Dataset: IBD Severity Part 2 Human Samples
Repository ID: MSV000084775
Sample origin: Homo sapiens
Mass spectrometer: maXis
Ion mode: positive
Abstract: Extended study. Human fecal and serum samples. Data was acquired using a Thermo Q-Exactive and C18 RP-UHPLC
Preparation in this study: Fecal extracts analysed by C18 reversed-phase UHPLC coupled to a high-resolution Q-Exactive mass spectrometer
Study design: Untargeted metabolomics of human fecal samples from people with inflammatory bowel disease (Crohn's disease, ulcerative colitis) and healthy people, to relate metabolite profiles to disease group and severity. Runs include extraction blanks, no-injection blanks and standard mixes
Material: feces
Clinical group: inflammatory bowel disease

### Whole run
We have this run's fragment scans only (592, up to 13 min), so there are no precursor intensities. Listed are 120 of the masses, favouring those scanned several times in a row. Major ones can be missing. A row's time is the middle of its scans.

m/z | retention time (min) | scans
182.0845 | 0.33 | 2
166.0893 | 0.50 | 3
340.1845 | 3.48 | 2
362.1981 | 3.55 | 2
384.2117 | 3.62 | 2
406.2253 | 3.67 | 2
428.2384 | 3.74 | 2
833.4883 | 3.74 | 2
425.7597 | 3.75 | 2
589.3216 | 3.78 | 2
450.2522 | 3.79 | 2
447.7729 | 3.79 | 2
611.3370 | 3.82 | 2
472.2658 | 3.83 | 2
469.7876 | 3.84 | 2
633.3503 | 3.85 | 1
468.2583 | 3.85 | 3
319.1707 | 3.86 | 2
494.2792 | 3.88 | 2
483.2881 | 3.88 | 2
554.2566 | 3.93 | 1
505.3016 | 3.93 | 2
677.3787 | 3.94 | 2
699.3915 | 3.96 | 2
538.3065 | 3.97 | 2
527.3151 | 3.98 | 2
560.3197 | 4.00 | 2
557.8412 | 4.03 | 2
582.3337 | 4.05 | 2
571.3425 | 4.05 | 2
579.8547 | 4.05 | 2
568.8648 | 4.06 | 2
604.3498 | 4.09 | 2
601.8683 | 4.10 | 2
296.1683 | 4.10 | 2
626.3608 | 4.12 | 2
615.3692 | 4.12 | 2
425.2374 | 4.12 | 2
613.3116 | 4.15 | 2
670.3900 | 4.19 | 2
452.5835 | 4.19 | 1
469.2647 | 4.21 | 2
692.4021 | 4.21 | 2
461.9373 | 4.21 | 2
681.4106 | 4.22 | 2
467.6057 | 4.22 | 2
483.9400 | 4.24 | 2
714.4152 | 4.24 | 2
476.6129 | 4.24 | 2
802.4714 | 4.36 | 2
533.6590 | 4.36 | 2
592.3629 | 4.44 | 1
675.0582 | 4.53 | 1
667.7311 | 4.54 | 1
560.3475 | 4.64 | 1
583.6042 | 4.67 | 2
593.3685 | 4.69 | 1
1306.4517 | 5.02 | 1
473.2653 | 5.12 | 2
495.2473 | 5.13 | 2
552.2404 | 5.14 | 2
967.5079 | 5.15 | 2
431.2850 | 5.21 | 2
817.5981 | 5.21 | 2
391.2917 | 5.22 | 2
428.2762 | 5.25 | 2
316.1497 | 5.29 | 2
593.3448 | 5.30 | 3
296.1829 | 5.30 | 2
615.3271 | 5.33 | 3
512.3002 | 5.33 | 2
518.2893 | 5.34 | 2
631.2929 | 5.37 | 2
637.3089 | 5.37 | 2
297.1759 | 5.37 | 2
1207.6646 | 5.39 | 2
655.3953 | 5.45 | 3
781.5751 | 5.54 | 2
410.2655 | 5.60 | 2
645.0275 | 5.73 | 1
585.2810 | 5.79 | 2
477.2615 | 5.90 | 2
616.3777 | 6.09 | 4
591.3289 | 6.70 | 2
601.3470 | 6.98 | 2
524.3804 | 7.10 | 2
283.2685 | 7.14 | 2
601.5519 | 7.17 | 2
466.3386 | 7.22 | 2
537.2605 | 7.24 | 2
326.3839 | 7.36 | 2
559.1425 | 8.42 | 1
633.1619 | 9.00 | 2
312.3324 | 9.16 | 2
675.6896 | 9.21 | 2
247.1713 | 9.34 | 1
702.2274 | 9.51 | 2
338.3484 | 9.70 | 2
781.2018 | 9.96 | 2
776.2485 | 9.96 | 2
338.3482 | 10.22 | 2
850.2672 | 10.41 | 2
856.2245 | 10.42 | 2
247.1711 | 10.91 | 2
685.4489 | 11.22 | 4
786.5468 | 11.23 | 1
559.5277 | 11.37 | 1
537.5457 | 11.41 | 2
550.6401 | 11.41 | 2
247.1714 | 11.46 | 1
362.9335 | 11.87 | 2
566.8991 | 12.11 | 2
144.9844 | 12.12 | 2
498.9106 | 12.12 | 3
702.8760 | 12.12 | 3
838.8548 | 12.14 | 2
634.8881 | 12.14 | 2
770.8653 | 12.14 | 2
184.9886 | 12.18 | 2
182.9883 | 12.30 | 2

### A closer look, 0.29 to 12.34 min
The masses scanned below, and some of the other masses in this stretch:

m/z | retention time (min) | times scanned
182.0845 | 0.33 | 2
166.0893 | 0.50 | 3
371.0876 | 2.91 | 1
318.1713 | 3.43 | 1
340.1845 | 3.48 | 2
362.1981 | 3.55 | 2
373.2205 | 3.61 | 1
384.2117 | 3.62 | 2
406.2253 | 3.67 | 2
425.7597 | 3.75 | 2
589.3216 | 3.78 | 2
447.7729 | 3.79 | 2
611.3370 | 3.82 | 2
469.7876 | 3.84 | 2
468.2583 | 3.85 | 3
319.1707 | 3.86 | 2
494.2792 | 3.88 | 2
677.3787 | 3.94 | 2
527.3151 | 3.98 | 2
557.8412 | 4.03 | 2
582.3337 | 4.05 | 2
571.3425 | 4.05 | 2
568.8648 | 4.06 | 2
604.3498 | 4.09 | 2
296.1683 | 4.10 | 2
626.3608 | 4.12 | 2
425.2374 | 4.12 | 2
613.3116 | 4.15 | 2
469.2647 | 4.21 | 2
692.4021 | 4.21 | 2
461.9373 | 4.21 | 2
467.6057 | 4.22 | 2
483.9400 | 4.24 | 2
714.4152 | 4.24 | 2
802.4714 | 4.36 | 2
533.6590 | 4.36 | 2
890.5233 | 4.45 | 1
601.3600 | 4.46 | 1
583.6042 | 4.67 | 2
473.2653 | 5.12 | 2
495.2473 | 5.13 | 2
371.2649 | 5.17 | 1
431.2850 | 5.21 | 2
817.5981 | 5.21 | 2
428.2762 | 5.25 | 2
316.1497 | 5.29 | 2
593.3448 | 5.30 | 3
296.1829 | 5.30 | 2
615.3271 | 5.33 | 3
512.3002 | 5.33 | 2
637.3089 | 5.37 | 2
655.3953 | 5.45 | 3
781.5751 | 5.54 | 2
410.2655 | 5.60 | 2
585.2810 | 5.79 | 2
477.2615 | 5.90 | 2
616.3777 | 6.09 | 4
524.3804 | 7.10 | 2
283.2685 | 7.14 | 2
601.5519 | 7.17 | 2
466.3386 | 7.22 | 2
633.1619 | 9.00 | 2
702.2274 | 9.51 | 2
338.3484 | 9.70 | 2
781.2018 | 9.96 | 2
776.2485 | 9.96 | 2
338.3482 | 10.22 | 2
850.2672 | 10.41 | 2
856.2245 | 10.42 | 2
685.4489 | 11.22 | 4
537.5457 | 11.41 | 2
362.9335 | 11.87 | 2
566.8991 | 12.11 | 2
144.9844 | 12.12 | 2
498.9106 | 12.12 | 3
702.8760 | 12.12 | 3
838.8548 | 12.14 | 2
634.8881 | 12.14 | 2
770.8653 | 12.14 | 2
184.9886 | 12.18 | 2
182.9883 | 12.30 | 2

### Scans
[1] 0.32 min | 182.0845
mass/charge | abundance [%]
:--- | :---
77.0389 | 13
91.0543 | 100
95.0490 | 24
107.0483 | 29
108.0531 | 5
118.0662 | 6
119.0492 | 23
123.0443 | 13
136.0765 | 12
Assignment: [M+H]+ of C9H11NO3; best candidate, uncertain: Tyrosine, NC(Cc1ccc(O)cc1)C(=O)O.
Assigned peaks: 77.0389 C6H5+; 91.0543 C7H7+ loss of C2H5NO3; 95.0490 C6H7O+ loss of C3H5NO2; 107.0483 C7H7O+ loss of C2H5NO2; 118.0662 C8H8N+ loss of CH2O2 + H2O; 119.0492 C8H7O+ loss of CH5NO2; 123.0443 C7H7O2+ loss of C2H5NO; 136.0765 C8H10NO+ loss of CH2O2
Chance of each structure for C9H11NO3 [M+H]+: Tyrosine, NC(Cc1ccc(O)cc1)C(=O)O, p=0.63; other, p=0.37

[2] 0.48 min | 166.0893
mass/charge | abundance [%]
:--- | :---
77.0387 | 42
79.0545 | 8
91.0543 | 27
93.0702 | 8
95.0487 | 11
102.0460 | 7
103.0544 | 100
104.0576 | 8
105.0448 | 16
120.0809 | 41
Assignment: Likely Phenylalanine, NC(Cc1ccccc1)C(=O)O (C9H11NO2, [M+H]+). Class: Carboxylic acids and derivatives.
Assigned peaks: 77.0387 C6H5+ phenyl; 79.0545 C6H7+ (piece *c1ccccc1); 91.0543 C7H7+ benzyl/tropylium; 93.0702 C7H9+ (piece *Cc1ccccc1); 95.0487 C6H7O+ loss of C3H5NO; 103.0544 C8H7+ loss of CH5NO2; 120.0809 C8H10N+ phenylalanine immonium
Chance of each structure for C9H11NO2 [M+H]+: Phenylalanine, NC(Cc1ccccc1)C(=O)O, p=0.87; other, p=0.13

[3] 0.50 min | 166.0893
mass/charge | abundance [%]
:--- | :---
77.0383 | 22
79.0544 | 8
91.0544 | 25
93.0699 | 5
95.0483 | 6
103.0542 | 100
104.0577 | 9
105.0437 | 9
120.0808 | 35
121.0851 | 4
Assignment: Tentatively Phenylalanine, NC(Cc1ccccc1)C(=O)O or a related isomer (C9H11NO2, [M+H]+).
Assigned peaks: 77.0383 C6H5+ loss of C3H7NO2; 79.0544 C6H7+ loss of C3H5NO2; 91.0544 C7H7+ loss of C2H5NO2; 93.0699 C7H9+ loss of C2H3NO2; 95.0483 C6H7O+ loss of C3H5NO; 103.0542 C8H7+ loss of CH5NO2; 120.0808 C8H10N+ loss of CH2O2
Chance of each structure for C9H11NO2 [M+H]+: Phenylalanine, NC(Cc1ccccc1)C(=O)O, p=0.35; other, p=0.65

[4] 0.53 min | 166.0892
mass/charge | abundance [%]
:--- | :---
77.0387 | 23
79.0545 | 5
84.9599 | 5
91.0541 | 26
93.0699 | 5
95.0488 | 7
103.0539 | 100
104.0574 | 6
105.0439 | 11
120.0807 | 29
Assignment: Tentatively Phenylalanine, NC(Cc1ccccc1)C(=O)O or a related isomer (C9H11NO2, [M+H]+).
Assigned peaks: 77.0387 C6H5+ loss of C3H7NO2; 79.0545 C6H7+ loss of C3H5NO2; 91.0541 C7H7+ loss of C2H5NO2; 93.0699 C7H9+ loss of C2H3NO2; 95.0488 C6H7O+ loss of C3H5NO; 103.0539 C8H7+ loss of CH5NO2; 120.0807 C8H10N+ loss of CH2O2
Chance of each structure for C9H11NO2 [M+H]+: Phenylalanine, NC(Cc1ccccc1)C(=O)O, p=0.36; other, p=0.64

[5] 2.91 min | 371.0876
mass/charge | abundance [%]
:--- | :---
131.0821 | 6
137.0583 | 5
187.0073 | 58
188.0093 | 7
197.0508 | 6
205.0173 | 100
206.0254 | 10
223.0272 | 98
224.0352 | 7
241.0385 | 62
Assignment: Likely metal adduct ion.

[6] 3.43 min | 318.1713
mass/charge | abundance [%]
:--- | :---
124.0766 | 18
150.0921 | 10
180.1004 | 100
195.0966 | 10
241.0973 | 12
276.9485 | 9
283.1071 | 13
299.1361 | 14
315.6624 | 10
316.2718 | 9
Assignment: Best ion formula, uncertain: C18H24NO4+. This scan alone may not settle the call.
Assigned peaks: 124.0766 C7H10NO+; 150.0921 C9H12NO+; 180.1004 C10H14NO2+

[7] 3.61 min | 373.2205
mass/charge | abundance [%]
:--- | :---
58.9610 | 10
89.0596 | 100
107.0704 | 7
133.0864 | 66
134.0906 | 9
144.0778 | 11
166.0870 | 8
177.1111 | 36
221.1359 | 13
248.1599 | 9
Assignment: Reads as magnesium adduct ion (MgC17H35NO4S+).

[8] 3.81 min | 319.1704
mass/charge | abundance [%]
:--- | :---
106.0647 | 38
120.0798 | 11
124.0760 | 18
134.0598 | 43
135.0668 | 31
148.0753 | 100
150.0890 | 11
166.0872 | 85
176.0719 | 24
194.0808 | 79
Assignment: C17H23N2O4+; most likely C17H22N2O4 as [M+H]+. No structure assigned.
Assigned peaks: 106.0647 C7H8N+; 120.0798 C8H10N+; 124.0760 C7H10NO+; 134.0598 C8H8NO+; 148.0753 C9H10NO+; 150.0890 C9H12NO+; 194.0808 C10H12NO3+

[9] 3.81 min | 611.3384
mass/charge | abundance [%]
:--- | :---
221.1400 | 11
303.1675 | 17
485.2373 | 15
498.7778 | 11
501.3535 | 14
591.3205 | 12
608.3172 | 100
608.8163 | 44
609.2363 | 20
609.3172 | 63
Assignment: Best ion formula, uncertain: C33H45N4O7+. The selected precursor is its M+2 isotope peak.

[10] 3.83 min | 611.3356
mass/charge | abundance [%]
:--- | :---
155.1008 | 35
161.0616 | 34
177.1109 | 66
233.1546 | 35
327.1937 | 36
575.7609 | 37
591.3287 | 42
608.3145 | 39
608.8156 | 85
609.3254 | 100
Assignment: Best ion formula, uncertain: C33H45N4O7+. The selected precursor is its M+2 isotope peak.

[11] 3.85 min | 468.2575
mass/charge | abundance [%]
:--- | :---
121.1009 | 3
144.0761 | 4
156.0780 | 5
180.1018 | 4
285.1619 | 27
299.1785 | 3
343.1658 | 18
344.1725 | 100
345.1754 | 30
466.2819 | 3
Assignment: Best ion formula, uncertain: C31H34NO3+. May be an in-source fragment.
Assigned peaks: 285.1619 C22H21+; 343.1658 C24H23O2+

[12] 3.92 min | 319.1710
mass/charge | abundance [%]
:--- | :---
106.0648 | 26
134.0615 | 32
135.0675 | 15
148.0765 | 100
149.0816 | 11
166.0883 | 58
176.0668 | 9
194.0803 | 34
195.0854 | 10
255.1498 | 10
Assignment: C17H23N2O4+; most likely C17H22N2O4 as [M+H]+. No structure assigned.
Assigned peaks: 106.0648 C7H8N+; 148.0765 C9H10NO+; 194.0803 C10H12NO3+; 255.1498 C16H19N2O+ loss of CH2O2 + H2O

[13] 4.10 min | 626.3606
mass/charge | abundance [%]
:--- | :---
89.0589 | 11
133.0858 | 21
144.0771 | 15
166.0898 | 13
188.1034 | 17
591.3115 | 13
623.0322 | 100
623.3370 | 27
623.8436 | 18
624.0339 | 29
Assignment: Best ion formula, uncertain: C34H49N4O7+. The selected precursor is its M+1 isotope peak.

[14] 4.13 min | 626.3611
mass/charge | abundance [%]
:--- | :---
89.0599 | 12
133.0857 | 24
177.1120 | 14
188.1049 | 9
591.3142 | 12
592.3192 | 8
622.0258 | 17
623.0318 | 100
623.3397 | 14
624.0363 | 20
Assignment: Best ion formula, uncertain: C34H49N4O7+. The selected precursor is its M+1 isotope peak.

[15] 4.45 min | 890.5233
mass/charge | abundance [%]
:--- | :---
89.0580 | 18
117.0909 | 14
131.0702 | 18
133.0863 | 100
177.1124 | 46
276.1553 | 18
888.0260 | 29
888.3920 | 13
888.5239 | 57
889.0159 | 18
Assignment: Best ion formula, uncertain: C47H69N8O9+. The selected precursor is its M+1 isotope peak.

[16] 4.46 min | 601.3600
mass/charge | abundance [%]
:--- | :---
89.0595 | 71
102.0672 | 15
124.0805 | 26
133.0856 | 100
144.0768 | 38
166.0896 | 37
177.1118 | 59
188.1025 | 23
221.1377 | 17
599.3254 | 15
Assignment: C30H53N2O8S+; most likely C30H52N2O8S as [M+H]+. No structure assigned. This scan alone may not settle the call.

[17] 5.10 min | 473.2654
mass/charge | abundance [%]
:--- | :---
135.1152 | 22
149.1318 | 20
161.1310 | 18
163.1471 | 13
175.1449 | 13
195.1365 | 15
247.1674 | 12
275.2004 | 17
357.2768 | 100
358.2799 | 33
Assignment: Likely Ursodeoxycholic acid 3-sulfate, CC(CCC(=O)O)C1CCC2C3C(O)CC4CC(OS(=O)(=O)O)CCC4(C)C3CCC12C or a close isomer (C24H40O7S, [M+H]+).
Assigned peaks: 135.1152 C10H15+; 149.1318 C11H17+; 161.1310 C12H17+; 163.1471 C12H19+; 195.1365 C12H19O2+; 247.1674 C16H23O2+; 357.2768 C21H41O2S+

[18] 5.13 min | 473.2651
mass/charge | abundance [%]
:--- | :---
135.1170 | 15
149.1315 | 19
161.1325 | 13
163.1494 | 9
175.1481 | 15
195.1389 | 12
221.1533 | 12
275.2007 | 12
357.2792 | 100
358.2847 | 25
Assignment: Likely Ursodeoxycholic acid 3-sulfate, CC(CCC(=O)O)C1CCC2C3C(O)CC4CC(OS(=O)(=O)O)CCC4(C)C3CCC12C or a close isomer (C24H40O7S, [M+H]+). Class: Steroids and steroid derivatives.
Assigned peaks: 135.1170 C10H15+; 149.1315 C11H17+; 161.1325 C12H17+; 175.1481 C13H19+; 195.1389 C12H19O2+; 357.2792 C21H41O2S+

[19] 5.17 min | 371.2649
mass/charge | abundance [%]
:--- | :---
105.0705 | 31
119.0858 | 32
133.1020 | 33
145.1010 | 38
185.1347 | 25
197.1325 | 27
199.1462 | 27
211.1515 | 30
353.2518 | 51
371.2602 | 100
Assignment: Best ion formula, uncertain: C24H35O3+.
Assigned peaks: 105.0705 C8H9+; 119.0858 C9H11+; 145.1010 C11H13+; 197.1325 C15H17+; 199.1462 C15H19+; 371.2602 C24H35O3+ (precursor)

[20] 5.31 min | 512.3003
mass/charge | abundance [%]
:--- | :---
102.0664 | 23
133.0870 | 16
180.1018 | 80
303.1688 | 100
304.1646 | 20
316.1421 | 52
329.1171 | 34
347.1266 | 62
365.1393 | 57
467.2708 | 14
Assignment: Best ion formula, uncertain: C23H47NO9P+. The call may need more than this one scan.
Assigned peaks: 180.1018 C10H14NO2+; 303.1688 C15H28O4P+; 304.1646 C14H27NO4P+; 467.2708 C22H44O8P+ loss of CH3NO

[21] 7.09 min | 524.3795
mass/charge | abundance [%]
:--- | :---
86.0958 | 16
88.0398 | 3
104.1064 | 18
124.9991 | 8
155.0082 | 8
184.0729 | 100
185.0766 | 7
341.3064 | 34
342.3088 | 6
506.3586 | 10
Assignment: Best ion formula, uncertain: C26H55NO7P+. This scan alone may not settle the call.
Assigned peaks: 86.0958 C5H12N+; 104.1064 C5H14NO+; 124.9991 C2H6O4P+; 155.0082 C3H8O5P+; 506.3586 C26H53NO6P+ loss of H2O

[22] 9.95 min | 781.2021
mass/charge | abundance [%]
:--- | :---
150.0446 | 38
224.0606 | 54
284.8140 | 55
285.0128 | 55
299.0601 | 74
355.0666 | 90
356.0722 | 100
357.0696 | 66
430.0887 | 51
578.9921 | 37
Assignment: Likely siloxane background ion. This scan alone may not settle the call.

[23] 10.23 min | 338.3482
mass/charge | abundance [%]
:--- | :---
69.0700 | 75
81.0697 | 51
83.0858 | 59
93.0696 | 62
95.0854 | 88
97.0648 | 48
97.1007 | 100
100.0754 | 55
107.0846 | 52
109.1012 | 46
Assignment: C22H44NO+; most likely C22H43NO as [M+H]+. No structure assigned.
Assigned peaks: 69.0700 C5H9+; 81.0697 C6H9+; 83.0858 C6H11+; 93.0696 C7H9+; 95.0854 C7H11+; 97.0648 C6H9O+; 97.1007 C7H13+; 100.0754 C5H10NO+; 107.0846 C8H11+; 109.1012 C8H13+

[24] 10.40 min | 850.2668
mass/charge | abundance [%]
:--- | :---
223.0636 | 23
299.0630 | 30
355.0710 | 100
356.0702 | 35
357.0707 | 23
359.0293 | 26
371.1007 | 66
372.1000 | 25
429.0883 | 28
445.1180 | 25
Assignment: Likely siloxane background ion.

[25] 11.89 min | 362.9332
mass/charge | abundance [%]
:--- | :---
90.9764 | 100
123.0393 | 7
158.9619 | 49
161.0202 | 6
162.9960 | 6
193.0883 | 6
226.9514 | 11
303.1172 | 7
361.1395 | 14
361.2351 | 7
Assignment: Likely inorganic or metal-containing ion.

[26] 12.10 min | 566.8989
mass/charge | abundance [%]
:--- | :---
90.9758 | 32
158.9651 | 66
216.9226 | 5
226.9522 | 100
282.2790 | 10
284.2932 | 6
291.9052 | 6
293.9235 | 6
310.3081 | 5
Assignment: Likely inorganic or metal-containing ion.

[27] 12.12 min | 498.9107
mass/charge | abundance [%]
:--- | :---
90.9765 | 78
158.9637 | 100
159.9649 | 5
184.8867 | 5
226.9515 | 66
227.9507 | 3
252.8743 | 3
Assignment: Likely inorganic or metal-containing ion.

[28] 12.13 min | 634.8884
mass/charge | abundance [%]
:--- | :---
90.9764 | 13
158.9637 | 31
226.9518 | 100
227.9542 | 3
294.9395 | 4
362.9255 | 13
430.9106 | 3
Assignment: Likely inorganic or metal-containing ion.

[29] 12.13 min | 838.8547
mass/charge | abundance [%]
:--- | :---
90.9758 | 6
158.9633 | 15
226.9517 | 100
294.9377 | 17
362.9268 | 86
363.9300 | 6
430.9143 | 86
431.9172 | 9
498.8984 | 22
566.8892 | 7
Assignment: Reads as salt cluster ion (C12H8O20F6Na11+).

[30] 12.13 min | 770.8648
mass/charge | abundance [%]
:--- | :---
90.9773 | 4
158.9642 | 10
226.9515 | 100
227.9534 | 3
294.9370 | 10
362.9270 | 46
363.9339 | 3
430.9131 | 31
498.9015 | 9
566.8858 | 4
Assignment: Reads as salt cluster ion (C11H7O18F6Na10+).

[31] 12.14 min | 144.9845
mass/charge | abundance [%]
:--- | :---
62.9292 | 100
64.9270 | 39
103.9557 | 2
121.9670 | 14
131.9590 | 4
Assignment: Likely inorganic or metal-containing ion.

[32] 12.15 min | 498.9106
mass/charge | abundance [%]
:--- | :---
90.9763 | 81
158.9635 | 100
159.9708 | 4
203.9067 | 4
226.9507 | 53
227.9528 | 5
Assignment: Likely inorganic or metal-containing ion.

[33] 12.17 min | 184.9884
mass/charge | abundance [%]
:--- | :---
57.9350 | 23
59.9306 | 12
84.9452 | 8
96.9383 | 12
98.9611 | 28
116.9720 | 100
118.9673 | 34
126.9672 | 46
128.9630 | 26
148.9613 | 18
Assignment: Likely inorganic or metal-containing ion.

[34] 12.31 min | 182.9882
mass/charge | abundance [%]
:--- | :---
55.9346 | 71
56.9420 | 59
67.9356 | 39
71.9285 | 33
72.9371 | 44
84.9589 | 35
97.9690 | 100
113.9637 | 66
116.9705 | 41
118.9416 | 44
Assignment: Likely inorganic or metal-containing ion.

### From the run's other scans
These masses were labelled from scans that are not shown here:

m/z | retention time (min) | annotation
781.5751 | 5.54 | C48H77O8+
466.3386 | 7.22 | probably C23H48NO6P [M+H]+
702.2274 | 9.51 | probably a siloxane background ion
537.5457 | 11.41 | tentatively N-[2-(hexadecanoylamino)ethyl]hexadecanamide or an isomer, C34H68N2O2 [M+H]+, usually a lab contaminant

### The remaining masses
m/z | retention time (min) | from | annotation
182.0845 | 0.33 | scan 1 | tentatively Tyrosine, C9H11NO3 [M+H]+
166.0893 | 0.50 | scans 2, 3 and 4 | likely Phenylalanine, C9H11NO2 [M+H]+
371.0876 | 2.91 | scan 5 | probably a metal adduct ion
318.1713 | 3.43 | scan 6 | tentatively C18H24NO4+, in a PEG-type series, so probably a contaminant
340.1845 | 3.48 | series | probably a PEG-type polymer or detergent, in a series with steps of C2H4O
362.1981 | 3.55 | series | probably a PEG-type polymer or detergent, in a series with steps of C2H4O
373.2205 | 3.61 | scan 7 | probably a magnesium adduct ion, in a PEG-type series, so probably a contaminant
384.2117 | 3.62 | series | probably a PEG-type polymer or detergent, in a series with steps of C2H4O
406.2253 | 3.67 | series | probably a PEG-type polymer or detergent, in a series with steps of C2H4O
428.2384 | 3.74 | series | probably a PEG-type polymer or detergent, in a series with steps of C2H4O
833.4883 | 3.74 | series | probably a PEG-type polymer or detergent, in a series with steps of C2H4O
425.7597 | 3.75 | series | probably a PEG-type polymer or detergent, in a series with steps of C2H4O
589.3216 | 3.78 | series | probably a PEG-type polymer or detergent, in a series with steps of C2H4O
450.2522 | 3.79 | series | probably a PEG-type polymer or detergent, in a series with steps of C2H4O
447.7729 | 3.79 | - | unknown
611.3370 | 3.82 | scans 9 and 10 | perhaps an isotope peak of C33H45N4O7+, in a PEG-type series, so probably a contaminant
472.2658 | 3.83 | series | probably a PEG-type polymer or detergent, in a series with steps of C2H4O
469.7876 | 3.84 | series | probably a PEG-type polymer or detergent, in a series with steps of C2H4O
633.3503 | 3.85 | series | probably a PEG-type polymer or detergent, in a series with steps of C2H4O
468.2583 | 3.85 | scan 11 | tentatively C31H34NO3+
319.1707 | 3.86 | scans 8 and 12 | probably C17H22N2O4 [M+H]+
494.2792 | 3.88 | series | probably a PEG-type polymer or detergent, in a series with steps of C2H4O
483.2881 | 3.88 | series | probably a PEG-type polymer or detergent, in a series with steps of C2H4O
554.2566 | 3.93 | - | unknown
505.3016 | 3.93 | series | probably a PEG-type polymer or detergent, in a series with steps of C2H4O
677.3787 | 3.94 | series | probably a PEG-type polymer or detergent, in a series with steps of C2H4O
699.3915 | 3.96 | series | probably a PEG-type polymer or detergent, in a series with steps of C2H4O
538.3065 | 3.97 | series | probably a PEG-type polymer or detergent, in a series with steps of C2H4O
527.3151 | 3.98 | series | probably a PEG-type polymer or detergent, in a series with steps of C2H4O
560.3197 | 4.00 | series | probably a PEG-type polymer or detergent, in a series with steps of C2H4O
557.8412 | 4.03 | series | probably a PEG-type polymer or detergent, in a series with steps of C2H4O
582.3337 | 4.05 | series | probably a PEG-type polymer or detergent, in a series with steps of C2H4O
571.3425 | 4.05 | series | probably a PEG-type polymer or detergent, in a series with steps of C2H4O
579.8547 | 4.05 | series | probably a PEG-type polymer or detergent, in a series with steps of C2H4O
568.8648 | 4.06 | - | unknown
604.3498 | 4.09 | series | probably a PEG-type polymer or detergent, in a series with steps of C2H4O
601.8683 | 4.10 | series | probably a PEG-type polymer or detergent, in a series with steps of C2H4O
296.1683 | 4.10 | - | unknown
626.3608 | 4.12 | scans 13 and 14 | perhaps an isotope peak of C34H49N4O7+, in a PEG-type series, so probably a contaminant
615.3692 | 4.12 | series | probably a PEG-type polymer or detergent, in a series with steps of C2H4O
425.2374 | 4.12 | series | probably a PEG-type polymer or detergent, in a series with steps of C2H4O
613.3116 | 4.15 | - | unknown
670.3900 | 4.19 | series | probably a PEG-type polymer or detergent, in a series with steps of C2H4O
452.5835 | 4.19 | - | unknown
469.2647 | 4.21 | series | probably a PEG-type polymer or detergent, in a series with steps of C2H4O
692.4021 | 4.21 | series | probably a PEG-type polymer or detergent, in a series with steps of C2H4O
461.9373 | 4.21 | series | probably a PEG-type polymer or detergent, in a series with steps of C2H4O
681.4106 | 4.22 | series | probably a PEG-type polymer or detergent, in a series with steps of C2H4O
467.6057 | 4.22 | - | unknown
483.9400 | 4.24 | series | probably a PEG-type polymer or detergent, in a series with steps of C2H4O
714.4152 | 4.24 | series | probably a PEG-type polymer or detergent, in a series with steps of C2H4O
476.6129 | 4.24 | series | probably a PEG-type polymer or detergent, in a series with steps of C2H4O
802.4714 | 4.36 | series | probably a PEG-type polymer or detergent, in a series with steps of C2H4O
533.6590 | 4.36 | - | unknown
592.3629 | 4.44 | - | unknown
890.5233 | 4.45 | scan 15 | perhaps an isotope peak of C47H69N8O9+, in a PEG-type series, so probably a contaminant
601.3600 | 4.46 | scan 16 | probably C30H52N2O8S [M+H]+
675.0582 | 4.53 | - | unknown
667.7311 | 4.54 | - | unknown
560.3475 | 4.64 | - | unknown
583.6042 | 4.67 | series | probably a PEG-type polymer or detergent, in a series with steps of C2H4O
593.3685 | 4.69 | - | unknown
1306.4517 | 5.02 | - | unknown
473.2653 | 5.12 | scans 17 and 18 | likely Ursodeoxycholic acid 3-sulfate or an isomer, C24H40O7S [M+H]+
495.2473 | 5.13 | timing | probably [M+Na]+ of the molecule that gives 473.2653 (likely Ursodeoxycholic acid 3-sulfate or an isomer)
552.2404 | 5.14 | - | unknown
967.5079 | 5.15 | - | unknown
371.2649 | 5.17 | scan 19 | tentatively C24H35O3+
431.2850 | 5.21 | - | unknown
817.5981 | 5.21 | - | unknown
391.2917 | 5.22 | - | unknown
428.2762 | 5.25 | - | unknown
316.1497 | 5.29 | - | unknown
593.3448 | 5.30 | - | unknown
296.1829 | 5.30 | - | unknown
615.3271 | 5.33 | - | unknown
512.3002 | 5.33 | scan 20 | tentatively C23H47NO9P+
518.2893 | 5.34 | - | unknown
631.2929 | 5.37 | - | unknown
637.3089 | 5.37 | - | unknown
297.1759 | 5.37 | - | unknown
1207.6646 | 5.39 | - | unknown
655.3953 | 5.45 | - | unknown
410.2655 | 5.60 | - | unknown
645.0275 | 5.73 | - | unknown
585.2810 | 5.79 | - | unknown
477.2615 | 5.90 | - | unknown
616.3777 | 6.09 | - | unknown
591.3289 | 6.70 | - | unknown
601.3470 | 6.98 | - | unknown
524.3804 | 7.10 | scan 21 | tentatively C26H55NO7P+
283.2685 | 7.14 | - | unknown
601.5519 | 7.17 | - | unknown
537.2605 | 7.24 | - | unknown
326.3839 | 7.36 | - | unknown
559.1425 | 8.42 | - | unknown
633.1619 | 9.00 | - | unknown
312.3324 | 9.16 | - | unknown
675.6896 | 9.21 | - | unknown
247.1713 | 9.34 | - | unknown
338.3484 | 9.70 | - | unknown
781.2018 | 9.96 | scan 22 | probably a siloxane background ion
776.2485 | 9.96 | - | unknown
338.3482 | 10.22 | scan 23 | probably C22H43NO [M+H]+
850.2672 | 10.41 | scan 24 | probably a siloxane background ion
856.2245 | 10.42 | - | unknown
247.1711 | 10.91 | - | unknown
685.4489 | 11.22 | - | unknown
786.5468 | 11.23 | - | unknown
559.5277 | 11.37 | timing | probably [M+Na]+ of the molecule that gives 537.5457 (tentatively N-[2-(hexadecanoylamino)ethyl]hexadecanamide or an isomer), usually a lab contaminant
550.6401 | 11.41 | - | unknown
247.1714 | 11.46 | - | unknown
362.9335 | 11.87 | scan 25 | probably an inorganic or metal-containing ion
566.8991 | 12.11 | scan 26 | probably an inorganic or metal-containing ion
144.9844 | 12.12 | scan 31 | probably an inorganic or metal-containing ion
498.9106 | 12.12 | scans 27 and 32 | probably an inorganic or metal-containing ion
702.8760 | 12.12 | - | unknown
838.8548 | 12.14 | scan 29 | probably a salt cluster ion
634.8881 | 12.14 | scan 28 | probably an inorganic or metal-containing ion
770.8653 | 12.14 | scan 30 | probably a salt cluster ion
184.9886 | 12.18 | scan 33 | probably an inorganic or metal-containing ion
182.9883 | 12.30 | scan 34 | probably an inorganic or metal-containing ion

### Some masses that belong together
- At 5.12 min, 2 masses probably come from one molecule, likely Ursodeoxycholic acid 3-sulfate or an isomer (C24H40O7S): 473.2653 [M+H]+ and 495.2473 [M+Na]+.
- At 11.41 min, 2 masses probably come from one molecule, tentatively N-[2-(hexadecanoylamino)ethyl]hexadecanamide or an isomer (C34H68N2O2), usually a lab contaminant: 537.5457 [M+H]+ and 559.5277 [M+Na]+.